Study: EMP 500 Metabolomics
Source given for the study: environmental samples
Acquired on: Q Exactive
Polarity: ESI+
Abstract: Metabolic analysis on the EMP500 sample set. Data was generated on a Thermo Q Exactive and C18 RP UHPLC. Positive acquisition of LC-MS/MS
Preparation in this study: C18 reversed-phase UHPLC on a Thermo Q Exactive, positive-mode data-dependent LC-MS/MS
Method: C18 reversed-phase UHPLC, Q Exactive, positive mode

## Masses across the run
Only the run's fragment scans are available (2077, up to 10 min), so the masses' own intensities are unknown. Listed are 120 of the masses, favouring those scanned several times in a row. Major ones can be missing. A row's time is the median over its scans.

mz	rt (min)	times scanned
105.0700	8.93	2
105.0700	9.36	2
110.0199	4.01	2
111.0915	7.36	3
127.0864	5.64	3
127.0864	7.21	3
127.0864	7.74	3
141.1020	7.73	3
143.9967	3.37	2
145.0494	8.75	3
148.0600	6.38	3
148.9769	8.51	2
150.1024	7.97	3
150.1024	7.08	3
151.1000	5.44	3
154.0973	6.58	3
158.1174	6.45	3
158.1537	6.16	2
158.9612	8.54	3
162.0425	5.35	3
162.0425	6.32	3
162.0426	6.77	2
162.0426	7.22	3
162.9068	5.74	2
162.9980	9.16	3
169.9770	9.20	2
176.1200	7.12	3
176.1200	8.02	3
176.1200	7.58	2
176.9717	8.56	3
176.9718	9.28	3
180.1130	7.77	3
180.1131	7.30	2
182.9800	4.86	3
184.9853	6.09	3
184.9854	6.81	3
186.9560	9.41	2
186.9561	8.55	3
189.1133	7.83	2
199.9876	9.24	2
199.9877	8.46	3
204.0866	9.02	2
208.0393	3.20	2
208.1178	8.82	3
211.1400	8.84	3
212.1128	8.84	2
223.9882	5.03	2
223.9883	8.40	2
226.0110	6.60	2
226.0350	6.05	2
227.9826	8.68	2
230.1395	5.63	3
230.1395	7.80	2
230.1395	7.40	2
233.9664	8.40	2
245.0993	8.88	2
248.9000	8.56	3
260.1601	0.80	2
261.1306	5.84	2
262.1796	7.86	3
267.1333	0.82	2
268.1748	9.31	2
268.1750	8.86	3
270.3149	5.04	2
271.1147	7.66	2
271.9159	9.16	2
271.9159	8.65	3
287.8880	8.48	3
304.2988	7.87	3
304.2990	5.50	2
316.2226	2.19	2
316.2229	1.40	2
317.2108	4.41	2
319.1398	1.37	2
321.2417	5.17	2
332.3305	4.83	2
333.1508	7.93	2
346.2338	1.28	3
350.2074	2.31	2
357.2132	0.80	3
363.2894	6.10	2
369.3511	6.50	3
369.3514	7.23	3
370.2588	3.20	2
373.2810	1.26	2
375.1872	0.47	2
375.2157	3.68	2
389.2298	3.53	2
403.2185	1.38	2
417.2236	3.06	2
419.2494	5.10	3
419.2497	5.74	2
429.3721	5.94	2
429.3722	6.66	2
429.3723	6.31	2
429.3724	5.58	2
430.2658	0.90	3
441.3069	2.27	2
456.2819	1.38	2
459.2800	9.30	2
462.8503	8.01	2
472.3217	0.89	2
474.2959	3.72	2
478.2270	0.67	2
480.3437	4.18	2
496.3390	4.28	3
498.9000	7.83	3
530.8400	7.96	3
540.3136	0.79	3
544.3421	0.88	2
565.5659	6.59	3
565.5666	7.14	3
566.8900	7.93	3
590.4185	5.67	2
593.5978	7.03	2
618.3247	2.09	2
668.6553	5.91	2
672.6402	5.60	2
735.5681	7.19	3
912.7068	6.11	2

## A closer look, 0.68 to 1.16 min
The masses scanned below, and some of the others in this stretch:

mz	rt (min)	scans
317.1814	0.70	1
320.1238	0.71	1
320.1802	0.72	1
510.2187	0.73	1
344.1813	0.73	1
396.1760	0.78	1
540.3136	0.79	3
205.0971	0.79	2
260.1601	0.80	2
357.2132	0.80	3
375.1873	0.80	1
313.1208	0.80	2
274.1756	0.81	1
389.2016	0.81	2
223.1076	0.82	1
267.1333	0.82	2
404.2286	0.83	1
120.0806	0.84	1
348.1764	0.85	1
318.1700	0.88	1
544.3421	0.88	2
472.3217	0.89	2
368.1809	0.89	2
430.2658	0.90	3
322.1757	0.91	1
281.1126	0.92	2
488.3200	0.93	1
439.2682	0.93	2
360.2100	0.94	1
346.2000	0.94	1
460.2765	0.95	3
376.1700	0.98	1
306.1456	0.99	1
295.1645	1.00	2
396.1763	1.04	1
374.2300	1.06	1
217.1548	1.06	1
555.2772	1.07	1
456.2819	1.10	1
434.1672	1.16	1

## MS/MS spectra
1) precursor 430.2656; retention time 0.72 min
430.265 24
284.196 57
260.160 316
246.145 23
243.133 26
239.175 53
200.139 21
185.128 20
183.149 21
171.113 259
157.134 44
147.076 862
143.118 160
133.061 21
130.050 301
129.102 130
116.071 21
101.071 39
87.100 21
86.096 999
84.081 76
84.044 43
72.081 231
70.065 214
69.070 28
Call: Ion C19H36N5O6+, likely [M+H]+ of C19H35N5O6; structure open.
Fragment ions:
  m/z 430.265 C19H36N5O6+ (precursor)
  m/z 284.196 C14H26N3O3+
  m/z 260.160 C11H22N3O4+
  m/z 239.175 C13H23N2O2+
  m/z 171.113 C8H15N2O2+
  m/z 157.134 C8H17N2O+
  m/z 147.076 C5H11N2O3+
  m/z 143.118 C7H15N2O+
  m/z 130.050 C5H8NO3+
  m/z 129.102 C6H13N2O+
  m/z 86.096 C5H12N+
  m/z 84.081 C5H10N+
  m/z 84.044 C4H6NO+
  m/z 72.081 C4H10N+
  m/z 70.065 C4H8N+

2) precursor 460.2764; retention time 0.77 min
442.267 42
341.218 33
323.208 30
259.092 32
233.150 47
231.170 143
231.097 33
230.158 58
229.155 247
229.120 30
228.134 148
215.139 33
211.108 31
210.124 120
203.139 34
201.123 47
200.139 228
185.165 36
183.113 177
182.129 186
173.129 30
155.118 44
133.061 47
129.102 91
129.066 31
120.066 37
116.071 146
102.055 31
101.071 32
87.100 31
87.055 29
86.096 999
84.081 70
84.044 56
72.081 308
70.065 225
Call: Ion C20H38N5O7+, likely [M+H]+ of C20H37N5O7; structure open.
Chance of each structure for C20H37N5O7 [M+H]+:
  CCC(C)C(NC(=O)C(NC(=O)C(N)CCC(N)=O)C(C)C)C(=O)NC(C(=O)O)C(C)O (in silico) 12%
  CC(C)CC(NC(=O)C(NC(=O)C(N)CCC(N)=O)C(C)C)C(=O)NC(C(=O)O)C(C)O (in silico) 4%
  something else 84%
Fragment ions:
  m/z 442.267 C20H36N5O6+ loss of H2O
  m/z 233.150 C10H21N2O4+
  m/z 231.170 C11H23N2O3+
  m/z 229.155 C11H21N2O3+
  m/z 228.134 C10H18N3O3+
  m/z 210.124 C10H16N3O2+
  m/z 201.123 C9H17N2O3+
  m/z 200.139 C9H18N3O2+
  m/z 183.113 C9H15N2O2+
  m/z 182.129 C9H16N3O+
  m/z 155.118 C8H15N2O+
  m/z 133.061 C4H9N2O3+
  m/z 129.102 C6H13N2O+
  m/z 116.071 C5H10NO2+
  m/z 86.096 C5H12N+
  m/z 84.081 C5H10N+
  m/z 84.044 C4H6NO+
  m/z 72.081 C4H10N+
  m/z 70.065 C4H8N+

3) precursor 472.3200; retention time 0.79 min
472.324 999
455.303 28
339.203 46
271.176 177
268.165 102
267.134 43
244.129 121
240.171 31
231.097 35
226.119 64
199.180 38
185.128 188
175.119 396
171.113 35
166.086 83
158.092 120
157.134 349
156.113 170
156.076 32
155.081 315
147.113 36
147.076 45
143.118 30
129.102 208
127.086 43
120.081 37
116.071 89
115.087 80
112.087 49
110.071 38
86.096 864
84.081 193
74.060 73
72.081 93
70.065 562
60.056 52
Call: By mass alone: 158.092 C6H12N3O2+, 157.134 C8H17N2O+, 156.113 C7H14N3O+, 155.081 C7H11N2O2+, 147.076 C5H11N2O3+, 129.102 C6H13N2O+, 127.086 C6H11N2O+, 116.071 C5H10NO2+, 115.087 C5H11N2O+, 112.087 C5H10N3+, 86.096 C5H12N+, 84.081 C5H10N+, 74.060 C3H8NO+, 72.081 C4H10N+, 70.065 C4H8N+. No confident formula. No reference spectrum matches.

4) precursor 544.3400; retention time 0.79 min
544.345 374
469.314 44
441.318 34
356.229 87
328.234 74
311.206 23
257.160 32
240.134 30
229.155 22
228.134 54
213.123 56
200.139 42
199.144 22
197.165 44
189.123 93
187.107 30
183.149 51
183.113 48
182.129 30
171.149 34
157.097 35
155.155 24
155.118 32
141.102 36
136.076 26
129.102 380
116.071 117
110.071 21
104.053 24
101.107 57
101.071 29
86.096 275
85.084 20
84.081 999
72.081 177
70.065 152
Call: By mass alone: 129.102 C6H13N2O+, 116.071 C5H10NO2+, 101.107 C5H13N2+, 86.096 C5H12N+, 84.081 C5H10N+, 72.081 C4H10N+, 70.065 C4H8N+. No confident formula. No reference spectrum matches.

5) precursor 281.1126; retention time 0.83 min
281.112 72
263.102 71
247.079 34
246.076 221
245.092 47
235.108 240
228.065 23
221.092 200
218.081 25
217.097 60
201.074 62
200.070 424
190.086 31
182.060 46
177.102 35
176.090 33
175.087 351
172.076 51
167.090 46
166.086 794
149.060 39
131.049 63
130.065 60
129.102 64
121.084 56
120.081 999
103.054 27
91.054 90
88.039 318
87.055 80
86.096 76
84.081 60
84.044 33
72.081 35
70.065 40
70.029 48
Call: [M+H]+, C13H16N2O5, NC(CC(=O)O)C(O)=NC(Cc1ccccc1)C(=O)O, Asp-Phe [level 2].
Fragment ions:
  m/z 281.112 C13H17N2O5+ (precursor)
  m/z 263.102 C13H15N2O4+ loss of H2O
  m/z 246.076 C13H12NO4+ loss of H2O + NH3
  m/z 245.092 C13H13N2O3+ loss of 2 H2O
  m/z 235.108 C12H15N2O3+ loss of CH2O2
  m/z 228.065 C13H10NO3+ loss of 2 H2O + NH3
  m/z 221.092 C11H13N2O3+ loss of C2H4O2
  m/z 218.081 C12H12NO3+ loss of CH5NO2
  m/z 217.097 C12H13N2O2+ loss of CH2O2 + H2O
  m/z 200.070 C12H10NO2+
  m/z 190.086 C11H12NO2+ loss of C2H5NO3
  m/z 182.060 C12H8NO+
  m/z 175.087 C10H11N2O+
  m/z 172.076 C11H10NO+
  m/z 166.086 C9H12NO2+
  m/z 149.060 C9H9O2+
  m/z 131.049 C9H7O+
  m/z 130.065 C9H8N+
  m/z 120.081 C8H10N+ phenylalanine immonium
  m/z 103.054 C8H7+
  m/z 91.054 C7H7+ benzyl/tropylium
  m/z 88.039 C3H6NO2+
  m/z 70.029 C3H4NO+

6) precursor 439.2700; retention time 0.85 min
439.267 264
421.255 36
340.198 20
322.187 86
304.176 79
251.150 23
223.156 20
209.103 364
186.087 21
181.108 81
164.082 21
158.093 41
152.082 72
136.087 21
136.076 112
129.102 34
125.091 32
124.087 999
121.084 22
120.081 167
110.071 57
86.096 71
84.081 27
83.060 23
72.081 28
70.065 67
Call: Ion formula probably C25H35N4O3+.
Fragment ions:
  m/z 439.267 C25H35N4O3+ (precursor)
  m/z 209.103 C9H13N4O2+
  m/z 181.108 C8H13N4O+
  m/z 158.093 C6H12N3O2+
  m/z 152.082 C7H10N3O+
  m/z 136.076 C8H10NO+
  m/z 124.087 C6H10N3+
  m/z 120.081 C8H10N+
  m/z 110.071 C5H8N3+
  m/z 86.096 C5H12N+
  m/z 70.065 C4H8N+

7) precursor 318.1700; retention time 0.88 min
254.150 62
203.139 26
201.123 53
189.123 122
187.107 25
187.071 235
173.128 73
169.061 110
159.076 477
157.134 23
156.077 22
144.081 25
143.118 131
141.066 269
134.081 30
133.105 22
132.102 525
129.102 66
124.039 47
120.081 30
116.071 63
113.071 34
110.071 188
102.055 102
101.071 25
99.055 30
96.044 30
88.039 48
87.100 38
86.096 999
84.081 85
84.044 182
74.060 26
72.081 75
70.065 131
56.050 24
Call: By mass alone: 173.128 C8H17N2O2+, 143.118 C7H15N2O+, 141.066 C6H9N2O2+, 132.102 C6H14NO2+, 129.102 C6H13N2O+, 116.071 C5H10NO2+, 110.071 C5H8N3+, 102.055 C4H8NO2+, 86.096 C5H12N+, 84.081 C5H10N+, 84.044 C4H6NO+, 72.081 C4H10N+, 70.065 C4H8N+. No confident formula. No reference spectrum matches.

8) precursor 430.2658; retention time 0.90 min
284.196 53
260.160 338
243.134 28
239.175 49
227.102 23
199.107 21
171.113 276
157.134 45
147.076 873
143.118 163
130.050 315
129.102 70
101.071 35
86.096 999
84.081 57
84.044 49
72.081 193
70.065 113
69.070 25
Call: Ion C19H36N5O6+, likely [M+H]+ of C19H35N5O6; structure open.
Fragment ions:
  m/z 284.196 C14H26N3O3+
  m/z 260.160 C11H22N3O4+
  m/z 239.175 C13H23N2O2+
  m/z 171.113 C8H15N2O2+
  m/z 157.134 C8H17N2O+
  m/z 147.076 C5H11N2O3+
  m/z 143.118 C7H15N2O+
  m/z 130.050 C5H8NO3+
  m/z 129.102 C6H13N2O+
  m/z 86.096 C5H12N+
  m/z 84.081 C5H10N+
  m/z 84.044 C4H6NO+
  m/z 72.081 C4H10N+
  m/z 70.065 C4H8N+

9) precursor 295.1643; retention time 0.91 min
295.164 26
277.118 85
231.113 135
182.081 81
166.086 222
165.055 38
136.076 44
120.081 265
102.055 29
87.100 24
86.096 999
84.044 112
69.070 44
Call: Tentatively H-Leu-Tyr-OH, CC(C)CC(N)C(=O)NC(Cc1ccc(O)cc1)C(=O)O or a related isomer (C15H22N2O4, [M+H]+).
Fragment ions:
  m/z 295.164 C15H23N2O4+ (precursor)
  m/z 231.113 C13H15N2O2+
  m/z 182.081 C9H12NO3+
  m/z 166.086 C9H12NO2+
  m/z 136.076 C8H10NO+
  m/z 120.081 C8H10N+
  m/z 86.096 C5H12N+
  m/z 84.044 C4H6NO+
  m/z 69.070 C5H9+

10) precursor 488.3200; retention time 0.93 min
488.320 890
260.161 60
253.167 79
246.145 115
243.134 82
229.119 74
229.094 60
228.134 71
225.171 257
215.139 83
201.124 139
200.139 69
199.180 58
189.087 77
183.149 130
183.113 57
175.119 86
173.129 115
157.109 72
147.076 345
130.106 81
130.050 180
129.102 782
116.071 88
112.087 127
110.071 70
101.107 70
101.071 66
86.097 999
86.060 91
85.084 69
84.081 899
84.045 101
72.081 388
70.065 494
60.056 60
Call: By mass alone: 173.129 C8H17N2O2+, 147.076 C5H11N2O3+, 130.050 C5H8NO3+, 129.102 C6H13N2O+, 116.071 C5H10NO2+, 112.087 C5H10N3+, 110.071 C5H8N3+, 101.107 C5H13N2+, 101.071 C4H9N2O+, 86.097 C5H12N+, 86.060 C4H8NO+, 84.081 C5H10N+, 84.045 C4H6NO+, 72.081 C4H10N+, 70.065 C4H8N+. No confident formula. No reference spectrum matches.

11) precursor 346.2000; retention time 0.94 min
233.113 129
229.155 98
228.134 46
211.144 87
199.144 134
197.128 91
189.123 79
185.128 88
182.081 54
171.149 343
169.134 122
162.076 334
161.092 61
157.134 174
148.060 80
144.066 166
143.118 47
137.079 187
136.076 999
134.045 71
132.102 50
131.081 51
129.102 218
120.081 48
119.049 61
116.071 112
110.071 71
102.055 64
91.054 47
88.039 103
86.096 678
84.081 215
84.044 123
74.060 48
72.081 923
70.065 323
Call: By mass alone: 171.149 C9H19N2O+, 169.134 C9H17N2O+, 162.076 C6H12NO4+, 157.134 C8H17N2O+, 144.066 C6H10NO3+, 136.076 C8H10NO+, 131.081 C5H11N2O2+, 129.102 C6H13N2O+, 116.071 C5H10NO2+, 110.071 C5H8N3+, 102.055 C4H8NO2+, 88.039 C3H6NO2+, 86.096 C5H12N+, 84.081 C5H10N+, 84.044 C4H6NO+, 72.081 C4H10N+, 70.065 C4H8N+. No confident formula. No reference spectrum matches.

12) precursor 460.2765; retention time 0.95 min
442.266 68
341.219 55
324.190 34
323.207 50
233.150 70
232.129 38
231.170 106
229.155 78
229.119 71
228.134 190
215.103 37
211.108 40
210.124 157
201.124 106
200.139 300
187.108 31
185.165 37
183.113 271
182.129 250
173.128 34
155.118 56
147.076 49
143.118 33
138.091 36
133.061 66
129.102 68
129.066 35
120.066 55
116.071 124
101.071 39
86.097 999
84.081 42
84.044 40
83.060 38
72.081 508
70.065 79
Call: Ion C20H38N5O7+, likely [M+H]+ of C20H37N5O7; structure open.
Chance of each structure for C20H37N5O7 [M+H]+:
  CCC(C)C(NC(=O)C(NC(=O)C(N)CCC(N)=O)C(C)C)C(=O)NC(C(=O)O)C(C)O (in silico) 12%
  CC(C)CC(NC(=O)C(NC(=O)C(N)CCC(N)=O)C(C)C)C(=O)NC(C(=O)O)C(C)O (in silico) 4%
  something else 84%
Fragment ions:
  m/z 442.266 C20H36N5O6+ loss of H2O
  m/z 341.219 C16H29N4O4+
  m/z 233.150 C10H21N2O4+
  m/z 231.170 C11H23N2O3+
  m/z 229.155 C11H21N2O3+
  m/z 229.119 C10H17N2O4+
  m/z 228.134 C10H18N3O3+
  m/z 210.124 C10H16N3O2+
  m/z 201.124 C9H17N2O3+
  m/z 200.139 C9H18N3O2+
  m/z 183.113 C9H15N2O2+
  m/z 182.129 C9H16N3O+
  m/z 155.118 C8H15N2O+
  m/z 147.076 C5H11N2O3+
  m/z 133.061 C4H9N2O3+
  m/z 129.102 C6H13N2O+
  m/z 120.066 C4H10NO3+
  m/z 116.071 C5H10NO2+
  m/z 86.097 C5H12N+
  m/z 84.081 C5H10N+
  m/z 72.081 C4H10N+
  m/z 70.065 C4H8N+

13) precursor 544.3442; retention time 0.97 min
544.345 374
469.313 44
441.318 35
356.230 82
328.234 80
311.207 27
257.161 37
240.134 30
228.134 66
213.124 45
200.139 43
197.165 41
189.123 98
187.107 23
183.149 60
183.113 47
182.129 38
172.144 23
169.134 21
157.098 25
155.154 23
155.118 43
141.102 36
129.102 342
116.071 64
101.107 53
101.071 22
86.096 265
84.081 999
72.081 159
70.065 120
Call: By mass alone: 129.102 C6H13N2O+, 116.071 C5H10NO2+, 101.107 C5H13N2+, 86.096 C5H12N+, 84.081 C5H10N+, 72.081 C4H10N+, 70.065 C4H8N+. No confident formula. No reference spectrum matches.

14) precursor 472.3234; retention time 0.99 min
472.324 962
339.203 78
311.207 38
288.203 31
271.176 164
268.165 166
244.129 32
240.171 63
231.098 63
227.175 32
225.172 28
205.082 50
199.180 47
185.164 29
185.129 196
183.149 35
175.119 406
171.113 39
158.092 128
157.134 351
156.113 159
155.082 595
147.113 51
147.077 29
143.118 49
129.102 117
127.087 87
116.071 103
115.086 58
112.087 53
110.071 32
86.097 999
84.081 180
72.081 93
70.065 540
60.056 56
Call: Level 4: C21H41N7O5 | [M+H]+.
Fragment ions:
  m/z 472.324 C21H42N7O5+ (precursor)
  m/z 339.203 C16H27N4O4+
  m/z 271.176 C12H23N4O3+
  m/z 268.165 C13H22N3O3+
  m/z 240.171 C12H22N3O2+
  m/z 231.098 C9H15N2O5+
  m/z 205.082 C7H13N2O5+
  m/z 199.180 C11H23N2O+
  m/z 185.129 C9H17N2O2+
  m/z 175.119 C6H15N4O2+
  m/z 158.092 C6H12N3O2+
  m/z 157.134 C8H17N2O+
  m/z 156.113 C7H14N3O+
  m/z 155.082 C7H11N2O2+
  m/z 147.113 C6H15N2O2+
  m/z 143.118 C7H15N2O+
  m/z 129.102 C6H13N2O+
  m/z 127.087 C6H11N2O+
  m/z 116.071 C5H10NO2+
  m/z 115.086 C5H11N2O+
  m/z 112.087 C5H10N3+
  m/z 86.097 C5H12N+
  m/z 84.081 C5H10N+
  m/z 72.081 C4H10N+
  m/z 70.065 C4H8N+

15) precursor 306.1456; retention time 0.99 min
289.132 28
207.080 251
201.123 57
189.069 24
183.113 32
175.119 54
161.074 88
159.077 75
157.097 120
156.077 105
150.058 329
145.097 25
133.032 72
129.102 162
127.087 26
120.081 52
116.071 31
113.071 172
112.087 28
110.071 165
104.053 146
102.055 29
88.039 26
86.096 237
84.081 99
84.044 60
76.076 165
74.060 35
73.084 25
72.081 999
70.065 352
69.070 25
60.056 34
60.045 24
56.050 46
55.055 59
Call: By mass alone: 159.077 C6H11N2O3+, 157.097 C7H13N2O2+, 156.077 C6H10N3O2+, 129.102 C6H13N2O+, 120.081 C8H10N+, 113.071 C5H9N2O+, 110.071 C5H8N3+, 86.096 C5H12N+, 84.081 C5H10N+, 84.044 C4H6NO+, 76.076 C3H10NO+, 72.081 C4H10N+, 70.065 C4H8N+, 55.055 C4H7+. No confident formula. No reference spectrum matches.

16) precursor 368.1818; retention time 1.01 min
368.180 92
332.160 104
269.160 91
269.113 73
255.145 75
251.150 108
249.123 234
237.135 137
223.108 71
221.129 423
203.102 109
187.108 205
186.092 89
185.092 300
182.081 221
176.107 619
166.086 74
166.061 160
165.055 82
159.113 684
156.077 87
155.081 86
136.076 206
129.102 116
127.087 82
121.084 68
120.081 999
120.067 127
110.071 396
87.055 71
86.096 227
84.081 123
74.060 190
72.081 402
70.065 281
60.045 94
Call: Tentatively Thr-Thr-Phe, CC(O)C(N)C(=O)NC(C(=O)NC(Cc1ccccc1)C(=O)O)C(C)O or a related isomer (C17H25N3O6, [M+H]+).
Fragment ions:
  m/z 368.180 C17H26N3O6+ (precursor)
  m/z 332.160 C17H22N3O4+ loss of 2 H2O
  m/z 269.113 C12H17N2O5+ loss of C5H9NO
  m/z 249.123 C13H17N2O3+
  m/z 237.135 C13H19NO3+•
  m/z 223.108 C11H15N2O3+
  m/z 221.129 C12H17N2O2+
  m/z 203.102 C8H15N2O4+
  m/z 187.108 C8H15N2O3+
  m/z 186.092 C12H12NO+
  m/z 185.092 C8H13N2O3+
  m/z 182.081 C9H12NO3+
  m/z 176.107 C11H14NO+
  m/z 166.086 C9H12NO2+
  m/z 166.061 C7H8N3O2+
  m/z 165.055 C9H9O3+
  m/z 159.113 C7H15N2O2+
  m/z 156.077 C6H10N3O2+
  m/z 155.081 C7H11N2O2+
  m/z 136.076 C8H10NO+
  m/z 129.102 C6H13N2O+
  m/z 127.087 C6H11N2O+
  m/z 120.081 C8H10N+
  m/z 110.071 C5H8N3+
  m/z 87.055 C3H7N2O+
  m/z 86.096 C5H12N+
  m/z 84.081 C5H10N+
  m/z 74.060 C3H8NO+
  m/z 72.081 C4H10N+
  m/z 70.065 C4H8N+
  m/z 60.045 C2H6NO+

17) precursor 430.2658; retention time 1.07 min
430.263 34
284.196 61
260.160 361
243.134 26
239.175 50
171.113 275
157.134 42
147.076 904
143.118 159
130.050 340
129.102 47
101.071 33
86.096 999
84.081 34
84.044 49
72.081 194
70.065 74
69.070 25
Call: Ion C19H36N5O6+, likely [M+H]+ of C19H35N5O6; structure open.
Fragment ions:
  m/z 430.263 C19H36N5O6+ (precursor)
  m/z 284.196 C14H26N3O3+
  m/z 260.160 C11H22N3O4+
  m/z 239.175 C13H23N2O2+
  m/z 171.113 C8H15N2O2+
  m/z 157.134 C8H17N2O+
  m/z 147.076 C5H11N2O3+
  m/z 143.118 C7H15N2O+
  m/z 130.050 C5H8NO3+
  m/z 129.102 C6H13N2O+
  m/z 86.096 C5H12N+
  m/z 84.044 C4H6NO+
  m/z 72.081 C4H10N+
  m/z 70.065 C4H8N+

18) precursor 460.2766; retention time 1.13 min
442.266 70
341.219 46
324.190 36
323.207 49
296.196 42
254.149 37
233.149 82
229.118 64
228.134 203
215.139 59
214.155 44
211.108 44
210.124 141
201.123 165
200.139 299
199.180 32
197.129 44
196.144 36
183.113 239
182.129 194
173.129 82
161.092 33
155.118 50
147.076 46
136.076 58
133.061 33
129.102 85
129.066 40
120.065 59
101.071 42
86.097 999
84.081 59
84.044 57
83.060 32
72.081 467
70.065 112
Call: Ion C20H38N5O7+, likely [M+H]+ of C20H37N5O7; structure open. Class: Carboxylic acids and derivatives.
Chance of each structure for C20H37N5O7 [M+H]+:
  CCC(C)C(NC(=O)C(NC(=O)C(N)CCC(N)=O)C(C)C)C(=O)NC(C(=O)O)C(C)O (in silico) 12%
  CC(C)CC(NC(=O)C(NC(=O)C(N)CCC(N)=O)C(C)C)C(=O)NC(C(=O)O)C(C)O (in silico) 4%
  something else 84%
Fragment ions:
  m/z 442.266 C20H36N5O6+ loss of H2O
  m/z 341.219 C16H29N4O4+
  m/z 296.196 C15H26N3O3+
  m/z 233.149 C10H21N2O4+
  m/z 229.118 C10H17N2O4+
  m/z 228.134 C10H18N3O3+
  m/z 215.139 C10H19N2O3+
  m/z 214.155 C10H20N3O2+
  m/z 211.108 C10H15N2O3+
  m/z 210.124 C10H16N3O2+
  m/z 201.123 C9H17N2O3+
  m/z 200.139 C9H18N3O2+
  m/z 197.129 C10H17N2O2+
  m/z 183.113 C9H15N2O2+
  m/z 182.129 C9H16N3O+
  m/z 173.129 C8H17N2O2+
  m/z 155.118 C8H15N2O+
  m/z 147.076 C5H11N2O3+
  m/z 136.076 C8H10NO+
  m/z 129.102 C6H13N2O+
  m/z 129.066 C5H9N2O2+
  m/z 120.065 C4H10NO3+
  m/z 101.071 C4H9N2O+
  m/z 86.097 C5H12N+
  m/z 84.081 C5H10N+
  m/z 84.044 C4H6NO+
  m/z 72.081 C4H10N+
  m/z 70.065 C4H8N+

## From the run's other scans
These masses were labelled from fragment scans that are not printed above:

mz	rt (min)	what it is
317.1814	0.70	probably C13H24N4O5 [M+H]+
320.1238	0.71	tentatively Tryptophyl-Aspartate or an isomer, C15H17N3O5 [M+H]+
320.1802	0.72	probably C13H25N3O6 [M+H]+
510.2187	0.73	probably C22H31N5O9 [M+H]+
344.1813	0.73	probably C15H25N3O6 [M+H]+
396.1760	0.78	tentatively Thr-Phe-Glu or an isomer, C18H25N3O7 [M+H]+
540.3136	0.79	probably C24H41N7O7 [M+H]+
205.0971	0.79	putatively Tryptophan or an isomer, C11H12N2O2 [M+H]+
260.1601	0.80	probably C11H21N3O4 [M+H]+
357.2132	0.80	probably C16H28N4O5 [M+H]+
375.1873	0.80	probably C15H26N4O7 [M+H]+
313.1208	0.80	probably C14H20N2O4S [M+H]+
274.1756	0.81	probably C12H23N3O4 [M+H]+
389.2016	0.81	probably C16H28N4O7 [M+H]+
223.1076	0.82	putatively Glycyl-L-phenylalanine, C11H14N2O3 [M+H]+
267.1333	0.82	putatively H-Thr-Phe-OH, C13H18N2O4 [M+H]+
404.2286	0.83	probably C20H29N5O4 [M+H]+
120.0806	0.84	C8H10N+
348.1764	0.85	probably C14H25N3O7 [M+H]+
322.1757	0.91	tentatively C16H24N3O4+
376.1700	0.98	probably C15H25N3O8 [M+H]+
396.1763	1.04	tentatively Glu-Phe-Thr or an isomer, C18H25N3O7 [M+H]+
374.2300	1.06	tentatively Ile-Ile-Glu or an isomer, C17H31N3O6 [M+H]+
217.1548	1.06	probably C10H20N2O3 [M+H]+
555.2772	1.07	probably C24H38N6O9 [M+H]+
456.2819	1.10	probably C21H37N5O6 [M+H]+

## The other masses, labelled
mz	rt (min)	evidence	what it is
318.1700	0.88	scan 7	not assigned
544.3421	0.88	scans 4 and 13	not assigned
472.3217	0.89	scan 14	probably C21H41N7O5 [M+H]+
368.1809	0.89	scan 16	tentatively Thr-Thr-Phe or an isomer, C17H25N3O6 [M+H]+
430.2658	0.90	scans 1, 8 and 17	probably C19H35N5O6 [M+H]+
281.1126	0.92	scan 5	putatively Asp-Phe, C13H16N2O5 [M+H]+
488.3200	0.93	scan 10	not assigned
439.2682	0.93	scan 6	tentatively C25H35N4O3+
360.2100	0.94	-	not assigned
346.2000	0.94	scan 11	not assigned
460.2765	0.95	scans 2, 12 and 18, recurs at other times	probably C20H37N5O7 [M+H]+ (perhaps background, or a peak's tail)
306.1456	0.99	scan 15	not assigned
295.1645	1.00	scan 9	tentatively H-Leu-Tyr-OH or an isomer, C15H22N2O4 [M+H]+
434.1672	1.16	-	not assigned